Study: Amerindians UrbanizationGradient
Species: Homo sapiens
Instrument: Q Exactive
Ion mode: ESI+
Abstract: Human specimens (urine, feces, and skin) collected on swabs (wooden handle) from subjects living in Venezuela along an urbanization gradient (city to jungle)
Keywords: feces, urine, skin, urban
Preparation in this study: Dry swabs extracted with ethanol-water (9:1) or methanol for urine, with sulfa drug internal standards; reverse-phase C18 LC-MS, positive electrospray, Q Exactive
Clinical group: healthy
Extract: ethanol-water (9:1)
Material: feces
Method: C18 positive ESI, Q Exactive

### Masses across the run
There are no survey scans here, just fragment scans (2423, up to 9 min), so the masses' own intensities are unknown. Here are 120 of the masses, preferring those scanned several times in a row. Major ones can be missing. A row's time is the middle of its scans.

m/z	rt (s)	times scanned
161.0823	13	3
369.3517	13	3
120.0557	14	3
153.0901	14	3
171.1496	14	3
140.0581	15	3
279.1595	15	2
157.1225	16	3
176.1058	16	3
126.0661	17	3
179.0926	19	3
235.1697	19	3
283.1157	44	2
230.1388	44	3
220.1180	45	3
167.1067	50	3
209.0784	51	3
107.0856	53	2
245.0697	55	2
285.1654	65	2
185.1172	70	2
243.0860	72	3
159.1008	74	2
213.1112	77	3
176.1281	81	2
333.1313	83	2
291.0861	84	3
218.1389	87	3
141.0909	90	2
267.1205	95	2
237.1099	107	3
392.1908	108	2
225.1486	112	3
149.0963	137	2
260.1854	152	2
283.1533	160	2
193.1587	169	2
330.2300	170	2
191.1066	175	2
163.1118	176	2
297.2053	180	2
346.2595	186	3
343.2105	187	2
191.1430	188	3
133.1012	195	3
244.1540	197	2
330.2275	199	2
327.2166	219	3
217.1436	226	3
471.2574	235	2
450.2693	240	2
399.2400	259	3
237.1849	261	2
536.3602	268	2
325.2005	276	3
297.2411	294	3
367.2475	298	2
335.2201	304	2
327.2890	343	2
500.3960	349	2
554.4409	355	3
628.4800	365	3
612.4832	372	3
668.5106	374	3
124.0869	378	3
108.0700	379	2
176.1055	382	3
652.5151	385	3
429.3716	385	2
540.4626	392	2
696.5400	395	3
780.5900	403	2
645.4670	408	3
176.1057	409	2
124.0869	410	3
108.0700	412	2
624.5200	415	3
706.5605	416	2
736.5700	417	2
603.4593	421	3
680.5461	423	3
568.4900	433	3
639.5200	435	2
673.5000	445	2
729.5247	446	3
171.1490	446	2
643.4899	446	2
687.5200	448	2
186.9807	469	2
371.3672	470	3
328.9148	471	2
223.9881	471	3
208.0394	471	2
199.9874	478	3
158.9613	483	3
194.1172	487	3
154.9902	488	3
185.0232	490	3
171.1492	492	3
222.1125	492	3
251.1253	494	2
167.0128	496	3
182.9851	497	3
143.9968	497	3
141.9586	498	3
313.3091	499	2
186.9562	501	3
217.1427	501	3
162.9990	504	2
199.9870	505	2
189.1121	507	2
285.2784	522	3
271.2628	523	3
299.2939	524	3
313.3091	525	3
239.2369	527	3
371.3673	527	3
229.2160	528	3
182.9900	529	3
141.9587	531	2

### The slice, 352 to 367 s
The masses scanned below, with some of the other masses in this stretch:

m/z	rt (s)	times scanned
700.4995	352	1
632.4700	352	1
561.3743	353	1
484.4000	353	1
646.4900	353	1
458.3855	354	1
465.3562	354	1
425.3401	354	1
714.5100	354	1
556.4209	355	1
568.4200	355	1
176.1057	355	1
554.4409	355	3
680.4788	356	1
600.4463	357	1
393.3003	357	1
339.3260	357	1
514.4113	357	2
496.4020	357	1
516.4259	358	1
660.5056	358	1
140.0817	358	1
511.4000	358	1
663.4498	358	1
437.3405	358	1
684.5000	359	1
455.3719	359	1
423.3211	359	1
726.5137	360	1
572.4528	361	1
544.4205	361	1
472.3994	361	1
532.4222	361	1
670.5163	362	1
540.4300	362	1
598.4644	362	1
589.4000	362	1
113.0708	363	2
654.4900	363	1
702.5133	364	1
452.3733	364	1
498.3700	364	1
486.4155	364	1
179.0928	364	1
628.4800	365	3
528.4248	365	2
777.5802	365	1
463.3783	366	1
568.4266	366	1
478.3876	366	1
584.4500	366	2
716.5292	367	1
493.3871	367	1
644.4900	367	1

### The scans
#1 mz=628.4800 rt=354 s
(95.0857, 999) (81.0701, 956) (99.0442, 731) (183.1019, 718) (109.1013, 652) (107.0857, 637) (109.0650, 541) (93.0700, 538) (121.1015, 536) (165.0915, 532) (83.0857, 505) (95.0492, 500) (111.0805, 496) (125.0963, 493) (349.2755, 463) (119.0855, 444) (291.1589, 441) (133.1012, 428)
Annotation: Ion formula probably C35H66NO8+. Confidence 0.64.
Peak assignments: 349.2755 C22H37O3+; 291.1589 C17H23O4+; 183.1019 C10H15O3+; 165.0915 C10H13O2+; 119.0855 C9H11+; 111.0805 C7H11O+; 109.1013 C8H13+; 109.0650 C7H9O+; 107.0857 C8H11+; 99.0442 C5H7O2+; 95.0857 C7H11+; 95.0492 C6H7O+; 93.0700 C7H9+; 83.0857 C6H11+; 81.0701 C6H9+

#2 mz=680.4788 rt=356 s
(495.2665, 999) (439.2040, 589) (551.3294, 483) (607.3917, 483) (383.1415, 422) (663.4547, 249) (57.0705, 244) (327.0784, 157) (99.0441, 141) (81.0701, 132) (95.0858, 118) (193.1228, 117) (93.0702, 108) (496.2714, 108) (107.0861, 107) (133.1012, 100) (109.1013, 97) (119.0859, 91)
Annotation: [M+NH4]+ of C42H63O4P, probably Tris(2,4-di-tert-butylphenyl)phosphate, CC(C)(C)c1ccc(OP(=O)(Oc2ccc(C(C)(C)C)cc2C(C)(C)C)Oc2ccc(C(C)(C)C)cc2C(C)(C)C)c(C(C)(C)C)c1. Confidence 0.79.
Ranked candidates for C42H63O4P [M+NH4]+: Tris(2,4-di-tert-butylphenyl)phosphate, CC(C)(C)c1ccc(OP(=O)(Oc2ccc(C(C)(C)C)cc2C(C)(C)C)Oc2ccc(C(C)(C)C)cc2C(C)(C)C)c(C(C)(C)C)c1: 0.79; other: 0.21
Peak assignments: 663.4547 C42H64O4P+ (NH3 lost); 607.3917 C38H56O4P+ (C4H11N lost); 551.3294 C34H48O4P+; 495.2665 C30H40O4P+; 439.2040 C26H32O4P+; 383.1415 C22H24O4P+; 327.0784 C18H16O4P+; 119.0859 C9H11+; 109.1013 C8H13+; 107.0861 C8H11+; 95.0858 C7H11+; 93.0702 C7H9+; 81.0701 C6H9+; 57.0705 C4H9+ (piece *C(C)(C)C)

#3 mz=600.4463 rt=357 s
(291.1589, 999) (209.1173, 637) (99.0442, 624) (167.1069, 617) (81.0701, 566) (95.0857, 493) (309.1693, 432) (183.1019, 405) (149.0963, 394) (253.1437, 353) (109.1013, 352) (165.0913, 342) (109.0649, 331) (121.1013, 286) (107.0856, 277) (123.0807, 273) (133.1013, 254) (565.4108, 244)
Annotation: Likely formula C33H58O8 ([M+NH4]+, ion C33H62NO8+). A better scan would help confirm this. Confidence 0.88.
Peak assignments: 565.4108 C33H57O7+ (H2O + NH3 lost); 309.1693 C17H25O5+; 291.1589 C17H23O4+; 253.1437 C14H21O4+; 209.1173 C12H17O3+; 183.1019 C10H15O3+; 167.1069 C10H15O2+; 165.0913 C10H13O2+; 149.0963 C10H13O+; 109.1013 C8H13+; 109.0649 C7H9O+; 107.0856 C8H11+; 99.0442 C5H7O2+; 95.0857 C7H11+; 81.0701 C6H9+

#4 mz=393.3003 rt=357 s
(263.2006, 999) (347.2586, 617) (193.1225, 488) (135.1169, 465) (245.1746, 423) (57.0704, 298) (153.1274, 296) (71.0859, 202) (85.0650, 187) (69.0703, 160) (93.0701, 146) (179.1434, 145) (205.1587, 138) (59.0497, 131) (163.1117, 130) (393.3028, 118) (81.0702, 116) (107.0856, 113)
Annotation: Ion formula probably C24H41O4+. Confidence 0.79.
Peak assignments: 393.3028 precursor; 347.2586 C22H35O3+ (C2H6O lost); 263.2006 C17H27O2+; 245.1746 C13H25O4+; 205.1587 C14H21O+; 193.1225 C12H17O2+; 179.1434 C12H19O+; 163.1117 C11H15O+; 153.1274 C10H17O+; 107.0856 C8H11+; 93.0701 C7H9+; 85.0650 C5H9O+; 81.0702 C6H9+; 71.0859 C5H11+; 69.0703 C5H9+; 59.0497 C3H7O+; 57.0704 C4H9+

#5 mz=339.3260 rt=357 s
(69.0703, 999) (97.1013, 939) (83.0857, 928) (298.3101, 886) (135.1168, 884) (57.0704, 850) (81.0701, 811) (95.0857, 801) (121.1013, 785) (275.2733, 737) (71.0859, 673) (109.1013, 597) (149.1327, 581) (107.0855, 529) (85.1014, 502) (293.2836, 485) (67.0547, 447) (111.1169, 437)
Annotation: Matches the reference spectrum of FA 22:1: C22H42O2, ion [M+H]+.
Peak assignments: 149.1327 C11H17+; 111.1169 C8H15+; 109.1013 C8H13+; 107.0855 C8H11+; 97.1013 C7H13+; 95.0857 C7H11+; 85.1014 C6H13+; 83.0857 C6H11+; 81.0701 C6H9+; 71.0859 C5H11+; 69.0703 C5H9+; 67.0547 C5H7+; 57.0704 C4H9+

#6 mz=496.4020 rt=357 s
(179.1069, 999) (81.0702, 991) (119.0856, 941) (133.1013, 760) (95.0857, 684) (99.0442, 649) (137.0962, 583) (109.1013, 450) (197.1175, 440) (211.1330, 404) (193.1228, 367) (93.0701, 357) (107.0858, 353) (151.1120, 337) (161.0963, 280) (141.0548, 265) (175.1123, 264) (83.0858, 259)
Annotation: Ion formula probably C29H54NO5+. This ion alone may not settle the call. Confidence 0.76.
Peak assignments: 211.1330 C12H19O3+; 197.1175 C11H17O3+; 193.1228 C12H17O2+; 179.1069 C11H15O2+; 175.1123 C12H15O+; 161.0963 C11H13O+; 151.1120 C10H15O+; 141.0548 C7H9O3+; 137.0962 C9H13O+; 119.0856 C9H11+; 109.1013 C8H13+; 107.0858 C8H11+; 99.0442 C5H7O2+; 95.0857 C7H11+; 93.0701 C7H9+; 83.0858 C6H11+; 81.0702 C6H9+

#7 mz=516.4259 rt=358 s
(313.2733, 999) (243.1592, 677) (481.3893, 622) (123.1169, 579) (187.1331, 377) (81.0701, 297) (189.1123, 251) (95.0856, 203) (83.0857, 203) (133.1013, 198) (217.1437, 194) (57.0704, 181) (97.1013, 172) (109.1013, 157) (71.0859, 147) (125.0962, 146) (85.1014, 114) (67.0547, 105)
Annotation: Ion formula probably C29H58NO6+.
Peak assignments: 481.3893 C29H53O5+ (H2O + NH3 lost); 313.2733 C19H37O3+; 243.1592 C13H23O4+; 217.1437 C11H21O4+; 189.1123 C9H17O4+; 187.1331 C10H19O3+; 123.1169 C9H15+; 109.1013 C8H13+; 97.1013 C7H13+; 95.0856 C7H11+; 85.1014 C6H13+; 83.0857 C6H11+; 81.0701 C6H9+; 71.0859 C5H11+; 67.0547 C5H7+; 57.0704 C4H9+

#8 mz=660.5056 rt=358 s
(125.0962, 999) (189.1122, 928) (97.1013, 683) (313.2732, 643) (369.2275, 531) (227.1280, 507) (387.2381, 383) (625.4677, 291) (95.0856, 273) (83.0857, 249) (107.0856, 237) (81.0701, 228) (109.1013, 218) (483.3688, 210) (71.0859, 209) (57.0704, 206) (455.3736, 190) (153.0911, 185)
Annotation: Ion formula probably C36H70NO9+.
Peak assignments: 625.4677 C36H65O8+ (H2O + NH3 lost); 483.3688 C28H51O6+; 455.3736 C27H51O5+; 387.2381 C20H35O7+; 313.2732 C19H37O3+; 227.1280 C12H19O4+; 189.1122 C9H17O4+; 153.0911 C9H13O2+; 109.1013 C8H13+; 107.0856 C8H11+; 97.1013 C7H13+; 95.0856 C7H11+; 83.0857 C6H11+; 81.0701 C6H9+; 71.0859 C5H11+; 57.0704 C4H9+

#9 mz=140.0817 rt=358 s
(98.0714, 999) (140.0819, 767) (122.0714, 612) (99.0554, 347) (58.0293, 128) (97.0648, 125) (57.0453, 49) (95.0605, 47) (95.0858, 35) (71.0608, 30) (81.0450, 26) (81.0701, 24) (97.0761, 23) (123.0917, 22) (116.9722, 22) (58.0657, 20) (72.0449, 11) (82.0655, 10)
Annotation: Ion formula C6H10N3O+; adduct and structure open. Confidence 1.00. Class: Organonitrogen compounds.
Peak assignments: 140.0819 precursor; 122.0714 C6H8N3+ (H2O lost); 99.0554 C4H7N2O+ (C2H3N lost); 98.0714 C4H8N3+ (C2H2O lost); 95.0605 C5H7N2+ (CH3NO lost); 58.0293 C2H4NO+ (C4H6N2 lost); 57.0453 C2H5N2+ (C4H5NO lost)

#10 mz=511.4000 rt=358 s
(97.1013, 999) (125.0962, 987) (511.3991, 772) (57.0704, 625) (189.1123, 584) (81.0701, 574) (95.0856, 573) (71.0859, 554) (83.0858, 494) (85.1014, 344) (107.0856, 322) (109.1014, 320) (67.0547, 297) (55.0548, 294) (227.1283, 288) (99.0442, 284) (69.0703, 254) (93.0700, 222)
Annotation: Ion formula probably C30H55O6+. Confidence 0.81. Class: Glycerolipids.
Peak assignments: 511.3991 precursor; 227.1283 C12H19O4+; 189.1123 C9H17O4+; 109.1014 C8H13+; 107.0856 C8H11+; 99.0442 C5H7O2+; 97.1013 C7H13+; 95.0856 C7H11+; 93.0700 C7H9+; 85.1014 C6H13+; 83.0858 C6H11+; 81.0701 C6H9+; 71.0859 C5H11+; 69.0703 C5H9+; 67.0547 C5H7+; 57.0704 C4H9+; 55.0548 C4H7+

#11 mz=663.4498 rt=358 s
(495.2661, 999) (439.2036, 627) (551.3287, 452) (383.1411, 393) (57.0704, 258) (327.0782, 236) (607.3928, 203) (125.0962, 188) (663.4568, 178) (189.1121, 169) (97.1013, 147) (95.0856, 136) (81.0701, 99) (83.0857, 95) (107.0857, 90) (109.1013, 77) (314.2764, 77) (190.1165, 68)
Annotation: Elutes with scan 2, and the two masses fit one molecule, C42H63O4P, as [M+NH4]+ there and [M+H]+ here. [M+H]+ of C42H63O4P, probably Tris(2,4-di-tert-butylphenyl)phosphate, CC(C)(C)c1ccc(OP(=O)(Oc2ccc(C(C)(C)C)cc2C(C)(C)C)Oc2ccc(C(C)(C)C)cc2C(C)(C)C)c(C(C)(C)C)c1. A better scan would help confirm this. Confidence 0.74.
Ranked candidates for C42H63O4P [M+H]+: Tris(2,4-di-tert-butylphenyl)phosphate, CC(C)(C)c1ccc(OP(=O)(Oc2ccc(C(C)(C)C)cc2C(C)(C)C)Oc2ccc(C(C)(C)C)cc2C(C)(C)C)c(C(C)(C)C)c1: 0.74; other: 0.26
Peak assignments: 663.4568 precursor; 607.3928 C38H56O4P+ (C4H8 lost); 551.3287 C34H48O4P+; 495.2661 C30H40O4P+; 439.2036 C26H32O4P+; 383.1411 C22H24O4P+; 327.0782 C18H16O4P+; 109.1013 C8H13+; 107.0857 C8H11+; 97.1013 C7H13+; 95.0856 C7H11+; 83.0857 C6H11+; 81.0701 C6H9+; 57.0704 C4H9+ (piece *C(C)(C)C)

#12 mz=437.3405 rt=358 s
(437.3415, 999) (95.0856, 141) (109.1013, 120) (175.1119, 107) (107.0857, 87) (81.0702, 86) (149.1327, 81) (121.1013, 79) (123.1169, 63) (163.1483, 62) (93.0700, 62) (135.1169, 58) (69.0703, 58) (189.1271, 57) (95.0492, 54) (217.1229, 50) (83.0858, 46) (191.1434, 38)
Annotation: Ion formula C30H45O2+; adduct and structure open. A better scan would help confirm this. Confidence 0.93.
Peak assignments: 437.3415 precursor; 217.1229 C14H17O2+; 191.1434 C13H19O+; 189.1271 C13H17O+; 175.1119 C12H15O+; 163.1483 C12H19+; 149.1327 C11H17+; 123.1169 C9H15+; 109.1013 C8H13+; 107.0857 C8H11+; 95.0856 C7H11+; 95.0492 C6H7O+; 93.0700 C7H9+; 83.0858 C6H11+; 81.0702 C6H9+; 69.0703 C5H9+

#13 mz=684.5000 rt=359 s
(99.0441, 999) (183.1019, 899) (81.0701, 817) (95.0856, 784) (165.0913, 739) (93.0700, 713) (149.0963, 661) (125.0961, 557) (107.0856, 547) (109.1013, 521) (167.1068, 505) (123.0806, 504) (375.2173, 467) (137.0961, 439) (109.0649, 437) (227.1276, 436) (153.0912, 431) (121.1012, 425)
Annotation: Ion formula probably C38H70NO9+. This ion alone may not settle the call. Confidence 0.60.
Peak assignments: 375.2173 C22H31O5+; 227.1276 C12H19O4+; 183.1019 C10H15O3+; 167.1068 C10H15O2+; 165.0913 C10H13O2+; 153.0912 C9H13O2+; 149.0963 C10H13O+; 137.0961 C9H13O+; 109.1013 C8H13+; 109.0649 C7H9O+; 107.0856 C8H11+; 99.0441 C5H7O2+; 95.0856 C7H11+; 93.0700 C7H9+; 81.0701 C6H9+

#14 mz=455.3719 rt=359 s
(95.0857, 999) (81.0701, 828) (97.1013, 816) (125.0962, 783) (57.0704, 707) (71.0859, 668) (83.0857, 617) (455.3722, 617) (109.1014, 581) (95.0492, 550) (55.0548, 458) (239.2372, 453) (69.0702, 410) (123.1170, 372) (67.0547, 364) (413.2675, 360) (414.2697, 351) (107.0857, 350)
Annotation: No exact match. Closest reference: MG 24:1 ([M+H]+ 441.3938), shifted by +13.9793 (+O -H2). 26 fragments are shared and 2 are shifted. So [M+H]+ of C27H50O5. Treat the relationship as a lead only.
Peak assignments: 455.3722 precursor; 123.1170 C9H15+; 109.1014 C8H13+; 107.0857 C8H11+; 97.1013 C7H13+; 95.0857 C7H11+; 95.0492 C6H7O+; 83.0857 C6H11+; 81.0701 C6H9+; 71.0859 C5H11+; 69.0702 C5H9+; 67.0547 C5H7+; 57.0704 C4H9+; 55.0548 C4H7+

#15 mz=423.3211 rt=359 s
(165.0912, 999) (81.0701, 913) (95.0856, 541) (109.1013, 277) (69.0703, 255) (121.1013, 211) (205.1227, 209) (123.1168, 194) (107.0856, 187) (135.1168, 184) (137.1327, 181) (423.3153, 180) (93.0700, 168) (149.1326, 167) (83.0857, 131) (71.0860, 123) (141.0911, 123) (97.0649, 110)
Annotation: Fragments with one fitting formula: 149.1326 C11H17+, 137.1327 C10H17+, 123.1168 C9H15+, 109.1013 C8H13+, 107.0856 C8H11+, 95.0856 C7H11+, 93.0700 C7H9+, 83.0857 C6H11+, 81.0701 C6H9+, 71.0860 C5H11+, 69.0703 C5H9+.

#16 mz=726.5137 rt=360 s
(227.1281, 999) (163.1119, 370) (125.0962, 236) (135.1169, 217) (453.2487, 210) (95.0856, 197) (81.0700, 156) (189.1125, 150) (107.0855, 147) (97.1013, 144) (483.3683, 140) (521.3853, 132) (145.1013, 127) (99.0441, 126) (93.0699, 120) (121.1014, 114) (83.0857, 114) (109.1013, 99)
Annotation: Likely formula C40H68O10 ([M+NH4]+, ion C40H72NO10+). Confidence 0.80.
Peak assignments: 521.3853 C31H53O6+; 483.3683 C28H51O6+; 453.2487 C24H37O8+; 227.1281 C12H19O4+; 189.1125 C9H17O4+; 163.1119 C11H15O+; 145.1013 C11H13+; 109.1013 C8H13+; 107.0855 C8H11+; 99.0441 C5H7O2+; 97.1013 C7H13+; 95.0856 C7H11+; 93.0699 C7H9+; 83.0857 C6H11+; 81.0700 C6H9+

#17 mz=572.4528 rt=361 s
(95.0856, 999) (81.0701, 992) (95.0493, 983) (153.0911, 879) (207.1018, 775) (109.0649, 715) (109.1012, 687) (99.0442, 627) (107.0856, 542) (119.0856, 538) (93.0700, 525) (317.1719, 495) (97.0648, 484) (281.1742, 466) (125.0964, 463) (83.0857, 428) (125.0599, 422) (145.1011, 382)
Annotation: Likely formula C32H58O7 ([M+NH4]+, ion C32H62NO7+). Confidence 0.79.
Peak assignments: 281.1742 C16H25O4+; 207.1018 C12H15O3+; 153.0911 C9H13O2+; 145.1011 C11H13+; 125.0599 C7H9O2+; 119.0856 C9H11+; 109.1012 C8H13+; 109.0649 C7H9O+; 107.0856 C8H11+; 99.0442 C5H7O2+; 97.0648 C6H9O+; 95.0856 C7H11+; 95.0493 C6H7O+; 93.0700 C7H9+; 83.0857 C6H11+; 81.0701 C6H9+

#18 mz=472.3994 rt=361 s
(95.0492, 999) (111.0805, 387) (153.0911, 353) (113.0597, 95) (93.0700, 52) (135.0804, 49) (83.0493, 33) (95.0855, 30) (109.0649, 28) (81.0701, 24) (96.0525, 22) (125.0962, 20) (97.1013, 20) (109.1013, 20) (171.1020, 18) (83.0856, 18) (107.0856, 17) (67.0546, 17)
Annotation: Ion formula probably C27H54NO5+. A better scan would help confirm this. Confidence 0.70.
Peak assignments: 153.0911 C9H13O2+; 135.0804 C9H11O+; 113.0597 C6H9O2+; 111.0805 C7H11O+; 95.0492 C6H7O+; 93.0700 C7H9+

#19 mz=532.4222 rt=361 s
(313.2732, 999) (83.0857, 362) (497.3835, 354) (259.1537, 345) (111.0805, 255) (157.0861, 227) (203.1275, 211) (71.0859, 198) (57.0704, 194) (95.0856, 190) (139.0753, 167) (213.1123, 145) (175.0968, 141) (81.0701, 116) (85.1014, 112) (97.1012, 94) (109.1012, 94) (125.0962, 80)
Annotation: Ion formula probably C29H58NO7+.
Peak assignments: 497.3835 C29H53O6+ (H2O + NH3 lost); 313.2732 C19H37O3+; 259.1537 C13H23O5+; 213.1123 C11H17O4+; 203.1275 C10H19O4+; 175.0968 C8H15O4+; 157.0861 C8H13O3+; 139.0753 C8H11O2+; 111.0805 C7H11O+; 109.1012 C8H13+; 97.1012 C7H13+; 95.0856 C7H11+; 85.1014 C6H13+; 83.0857 C6H11+; 81.0701 C6H9+; 71.0859 C5H11+; 57.0704 C4H9+

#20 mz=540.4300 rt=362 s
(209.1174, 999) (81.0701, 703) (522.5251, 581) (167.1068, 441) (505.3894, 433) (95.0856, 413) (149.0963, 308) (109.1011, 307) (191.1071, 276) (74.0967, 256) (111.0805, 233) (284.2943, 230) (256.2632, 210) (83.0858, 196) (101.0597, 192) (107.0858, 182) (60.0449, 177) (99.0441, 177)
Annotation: Fragments with one fitting formula: 149.0963 C10H13O+, 109.1011 C8H13+, 107.0858 C8H11+, 95.0856 C7H11+, 83.0858 C6H11+, 81.0701 C6H9+, 74.0967 C4H12N+, 60.0449 C2H6NO+.

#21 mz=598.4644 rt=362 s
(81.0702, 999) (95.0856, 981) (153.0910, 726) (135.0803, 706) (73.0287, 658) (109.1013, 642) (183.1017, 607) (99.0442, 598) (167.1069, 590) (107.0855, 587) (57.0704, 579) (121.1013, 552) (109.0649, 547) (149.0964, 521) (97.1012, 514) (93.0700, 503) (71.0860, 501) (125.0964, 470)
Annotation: Fragments with one fitting formula: 149.0964 C10H13O+, 109.1013 C8H13+, 107.0855 C8H11+, 97.1012 C7H13+, 95.0856 C7H11+, 93.0700 C7H9+, 81.0702 C6H9+, 73.0287 C3H5O2+, 71.0860 C5H11+, 57.0704 C4H9+. Candidate ion formulas, none certain: C34H64NO7+ 0.26.

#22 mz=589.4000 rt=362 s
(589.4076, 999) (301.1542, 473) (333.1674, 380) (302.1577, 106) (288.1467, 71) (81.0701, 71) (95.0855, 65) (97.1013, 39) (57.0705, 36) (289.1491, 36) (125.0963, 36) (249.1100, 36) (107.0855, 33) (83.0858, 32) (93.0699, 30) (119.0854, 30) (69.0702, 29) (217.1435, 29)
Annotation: Fragments with one fitting formula: 119.0854 C9H11+, 107.0855 C8H11+, 97.1013 C7H13+, 95.0855 C7H11+, 93.0699 C7H9+, 83.0858 C6H11+, 81.0701 C6H9+, 69.0702 C5H9+, 57.0705 C4H9+.

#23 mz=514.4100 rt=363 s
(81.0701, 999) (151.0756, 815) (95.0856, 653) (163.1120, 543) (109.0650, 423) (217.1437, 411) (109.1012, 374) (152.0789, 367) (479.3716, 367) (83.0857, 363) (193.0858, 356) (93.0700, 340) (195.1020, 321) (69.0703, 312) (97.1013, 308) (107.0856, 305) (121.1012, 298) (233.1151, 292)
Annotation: Ion formula probably C29H56NO6+. Confidence 0.55.
Peak assignments: 479.3716 C29H51O5+ (H2O + NH3 lost); 217.1437 C11H21O4+; 195.1020 C11H15O3+; 193.0858 C11H13O3+; 163.1120 C11H15O+; 151.0756 C9H11O2+; 109.1012 C8H13+; 109.0650 C7H9O+; 107.0856 C8H11+; 97.1013 C7H13+; 95.0856 C7H11+; 93.0700 C7H9+; 83.0857 C6H11+; 81.0701 C6H9+; 69.0703 C5H9+

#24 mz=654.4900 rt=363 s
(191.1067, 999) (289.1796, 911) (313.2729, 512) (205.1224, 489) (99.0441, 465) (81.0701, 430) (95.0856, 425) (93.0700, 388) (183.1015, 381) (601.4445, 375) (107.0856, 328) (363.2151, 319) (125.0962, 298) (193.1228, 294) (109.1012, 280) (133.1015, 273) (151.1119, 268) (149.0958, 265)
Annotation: Ion formula probably C35H69NNaO8+. This ion alone may not settle the call. Confidence 0.83.
Peak assignments: 313.2729 C19H37O3+; 289.1796 C18H25O3+; 205.1224 C13H17O2+; 193.1228 C12H17O2+; 191.1067 C12H15O2+; 183.1015 C10H15O3+; 151.1119 C10H15O+; 149.0958 C10H13O+; 109.1012 C8H13+; 107.0856 C8H11+; 99.0441 C5H7O2+; 95.0856 C7H11+; 93.0700 C7H9+; 81.0701 C6H9+

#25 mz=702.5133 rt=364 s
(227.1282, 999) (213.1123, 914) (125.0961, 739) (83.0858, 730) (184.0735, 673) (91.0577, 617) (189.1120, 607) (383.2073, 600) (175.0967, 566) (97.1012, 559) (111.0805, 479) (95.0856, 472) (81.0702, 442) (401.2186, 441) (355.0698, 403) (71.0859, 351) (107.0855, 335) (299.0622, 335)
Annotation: Fragments with one fitting formula: 107.0855 C8H11+, 97.1012 C7H13+, 95.0856 C7H11+, 83.0858 C6H11+, 81.0702 C6H9+, 71.0859 C5H11+.

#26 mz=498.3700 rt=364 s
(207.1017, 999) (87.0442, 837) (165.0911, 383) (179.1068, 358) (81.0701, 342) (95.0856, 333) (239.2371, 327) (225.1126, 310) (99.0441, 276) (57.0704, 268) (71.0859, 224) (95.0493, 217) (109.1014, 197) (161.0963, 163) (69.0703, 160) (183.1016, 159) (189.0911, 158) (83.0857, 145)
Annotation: Fragments with one fitting formula: 109.1014 C8H13+, 95.0856 C7H11+, 87.0442 C4H7O2+, 83.0857 C6H11+, 81.0701 C6H9+, 71.0859 C5H11+, 69.0703 C5H9+, 57.0704 C4H9+. Candidate ion formulas, none certain: C28H53NO4P+ 0.28; C30H48N3O3+ 0.09.

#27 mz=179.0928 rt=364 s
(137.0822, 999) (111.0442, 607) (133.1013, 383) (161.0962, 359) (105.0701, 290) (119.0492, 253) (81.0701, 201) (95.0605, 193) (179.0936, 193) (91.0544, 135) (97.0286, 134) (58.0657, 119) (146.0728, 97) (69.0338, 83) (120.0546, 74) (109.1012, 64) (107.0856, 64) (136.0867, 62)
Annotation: Ion formula probably C8H11N4O+.

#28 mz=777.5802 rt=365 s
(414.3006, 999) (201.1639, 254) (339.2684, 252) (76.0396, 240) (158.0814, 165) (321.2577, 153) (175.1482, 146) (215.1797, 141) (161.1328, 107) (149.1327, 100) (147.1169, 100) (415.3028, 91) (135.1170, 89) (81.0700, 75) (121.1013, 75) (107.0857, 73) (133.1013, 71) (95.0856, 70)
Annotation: Fragments with one fitting formula: 161.1328 C12H17+, 158.0814 C7H12NO3+, 149.1327 C11H17+, 147.1169 C11H15+, 107.0857 C8H11+, 95.0856 C7H11+, 81.0700 C6H9+, 76.0396 C2H6NO2+.

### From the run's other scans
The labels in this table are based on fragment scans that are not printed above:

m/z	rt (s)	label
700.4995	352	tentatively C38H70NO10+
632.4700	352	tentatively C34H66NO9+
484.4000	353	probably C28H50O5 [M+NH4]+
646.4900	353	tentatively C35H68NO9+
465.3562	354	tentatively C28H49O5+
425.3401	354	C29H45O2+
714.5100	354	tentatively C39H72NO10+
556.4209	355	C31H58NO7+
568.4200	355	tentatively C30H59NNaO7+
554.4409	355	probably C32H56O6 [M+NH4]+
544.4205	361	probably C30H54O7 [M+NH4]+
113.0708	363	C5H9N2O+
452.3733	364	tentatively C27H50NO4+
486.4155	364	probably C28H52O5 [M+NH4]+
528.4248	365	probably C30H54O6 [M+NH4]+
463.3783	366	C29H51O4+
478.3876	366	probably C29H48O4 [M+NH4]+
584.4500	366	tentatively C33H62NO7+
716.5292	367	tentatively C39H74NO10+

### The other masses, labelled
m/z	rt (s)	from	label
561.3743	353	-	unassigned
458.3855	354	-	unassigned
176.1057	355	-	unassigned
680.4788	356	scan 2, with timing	probably [M+NH4]+ of the molecule that gives 663.4498 (likely Tris(2,4-di-tert-butylphenyl)phosphate), usually a lab contaminant
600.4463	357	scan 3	probably C33H58O8 [M+NH4]+
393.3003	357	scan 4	tentatively C24H41O4+
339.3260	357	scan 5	putatively FA 22:1, C22H42O2 [M+H]+
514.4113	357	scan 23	tentatively C29H56NO6+
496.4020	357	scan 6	tentatively C29H54NO5+
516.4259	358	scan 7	tentatively C29H58NO6+
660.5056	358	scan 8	tentatively C36H70NO9+
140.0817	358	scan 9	C6H10N3O+
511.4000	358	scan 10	tentatively C30H55O6+
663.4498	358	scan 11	likely Tris(2,4-di-tert-butylphenyl)phosphate, C42H63O4P [M+H]+, usually a lab contaminant
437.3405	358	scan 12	probably C30H45O2+
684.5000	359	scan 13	tentatively C38H70NO9+
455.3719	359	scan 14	probably C27H50O5 [M+H]+
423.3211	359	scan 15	unassigned
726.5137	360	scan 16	probably C40H68O10 [M+NH4]+
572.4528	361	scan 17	probably C32H58O7 [M+NH4]+
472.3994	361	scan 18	tentatively C27H54NO5+
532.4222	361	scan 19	tentatively C29H58NO7+
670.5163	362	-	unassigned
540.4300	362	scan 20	unassigned
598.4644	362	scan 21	unassigned
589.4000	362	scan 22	unassigned
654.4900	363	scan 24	tentatively C35H69NNaO8+
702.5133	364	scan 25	unassigned
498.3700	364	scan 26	unassigned
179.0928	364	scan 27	tentatively C8H11N4O+
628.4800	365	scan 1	tentatively C35H66NO8+
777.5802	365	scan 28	unassigned
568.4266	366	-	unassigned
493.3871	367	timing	probably [M+H-H2O]+ of the molecule that gives 528.4248 (C30H54O6)
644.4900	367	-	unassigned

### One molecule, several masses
- At 358 s, 2 masses probably come from one molecule, likely Tris(2,4-di-tert-butylphenyl)phosphate (C42H63O4P), usually a lab contaminant: 663.4498 [M+H]+ and 680.4788 [M+NH4]+.
- At 365 s, 2 masses probably come from one molecule, C30H54O6: 528.4248 [M+NH4]+ and 493.3871 [M+H-H2O]+.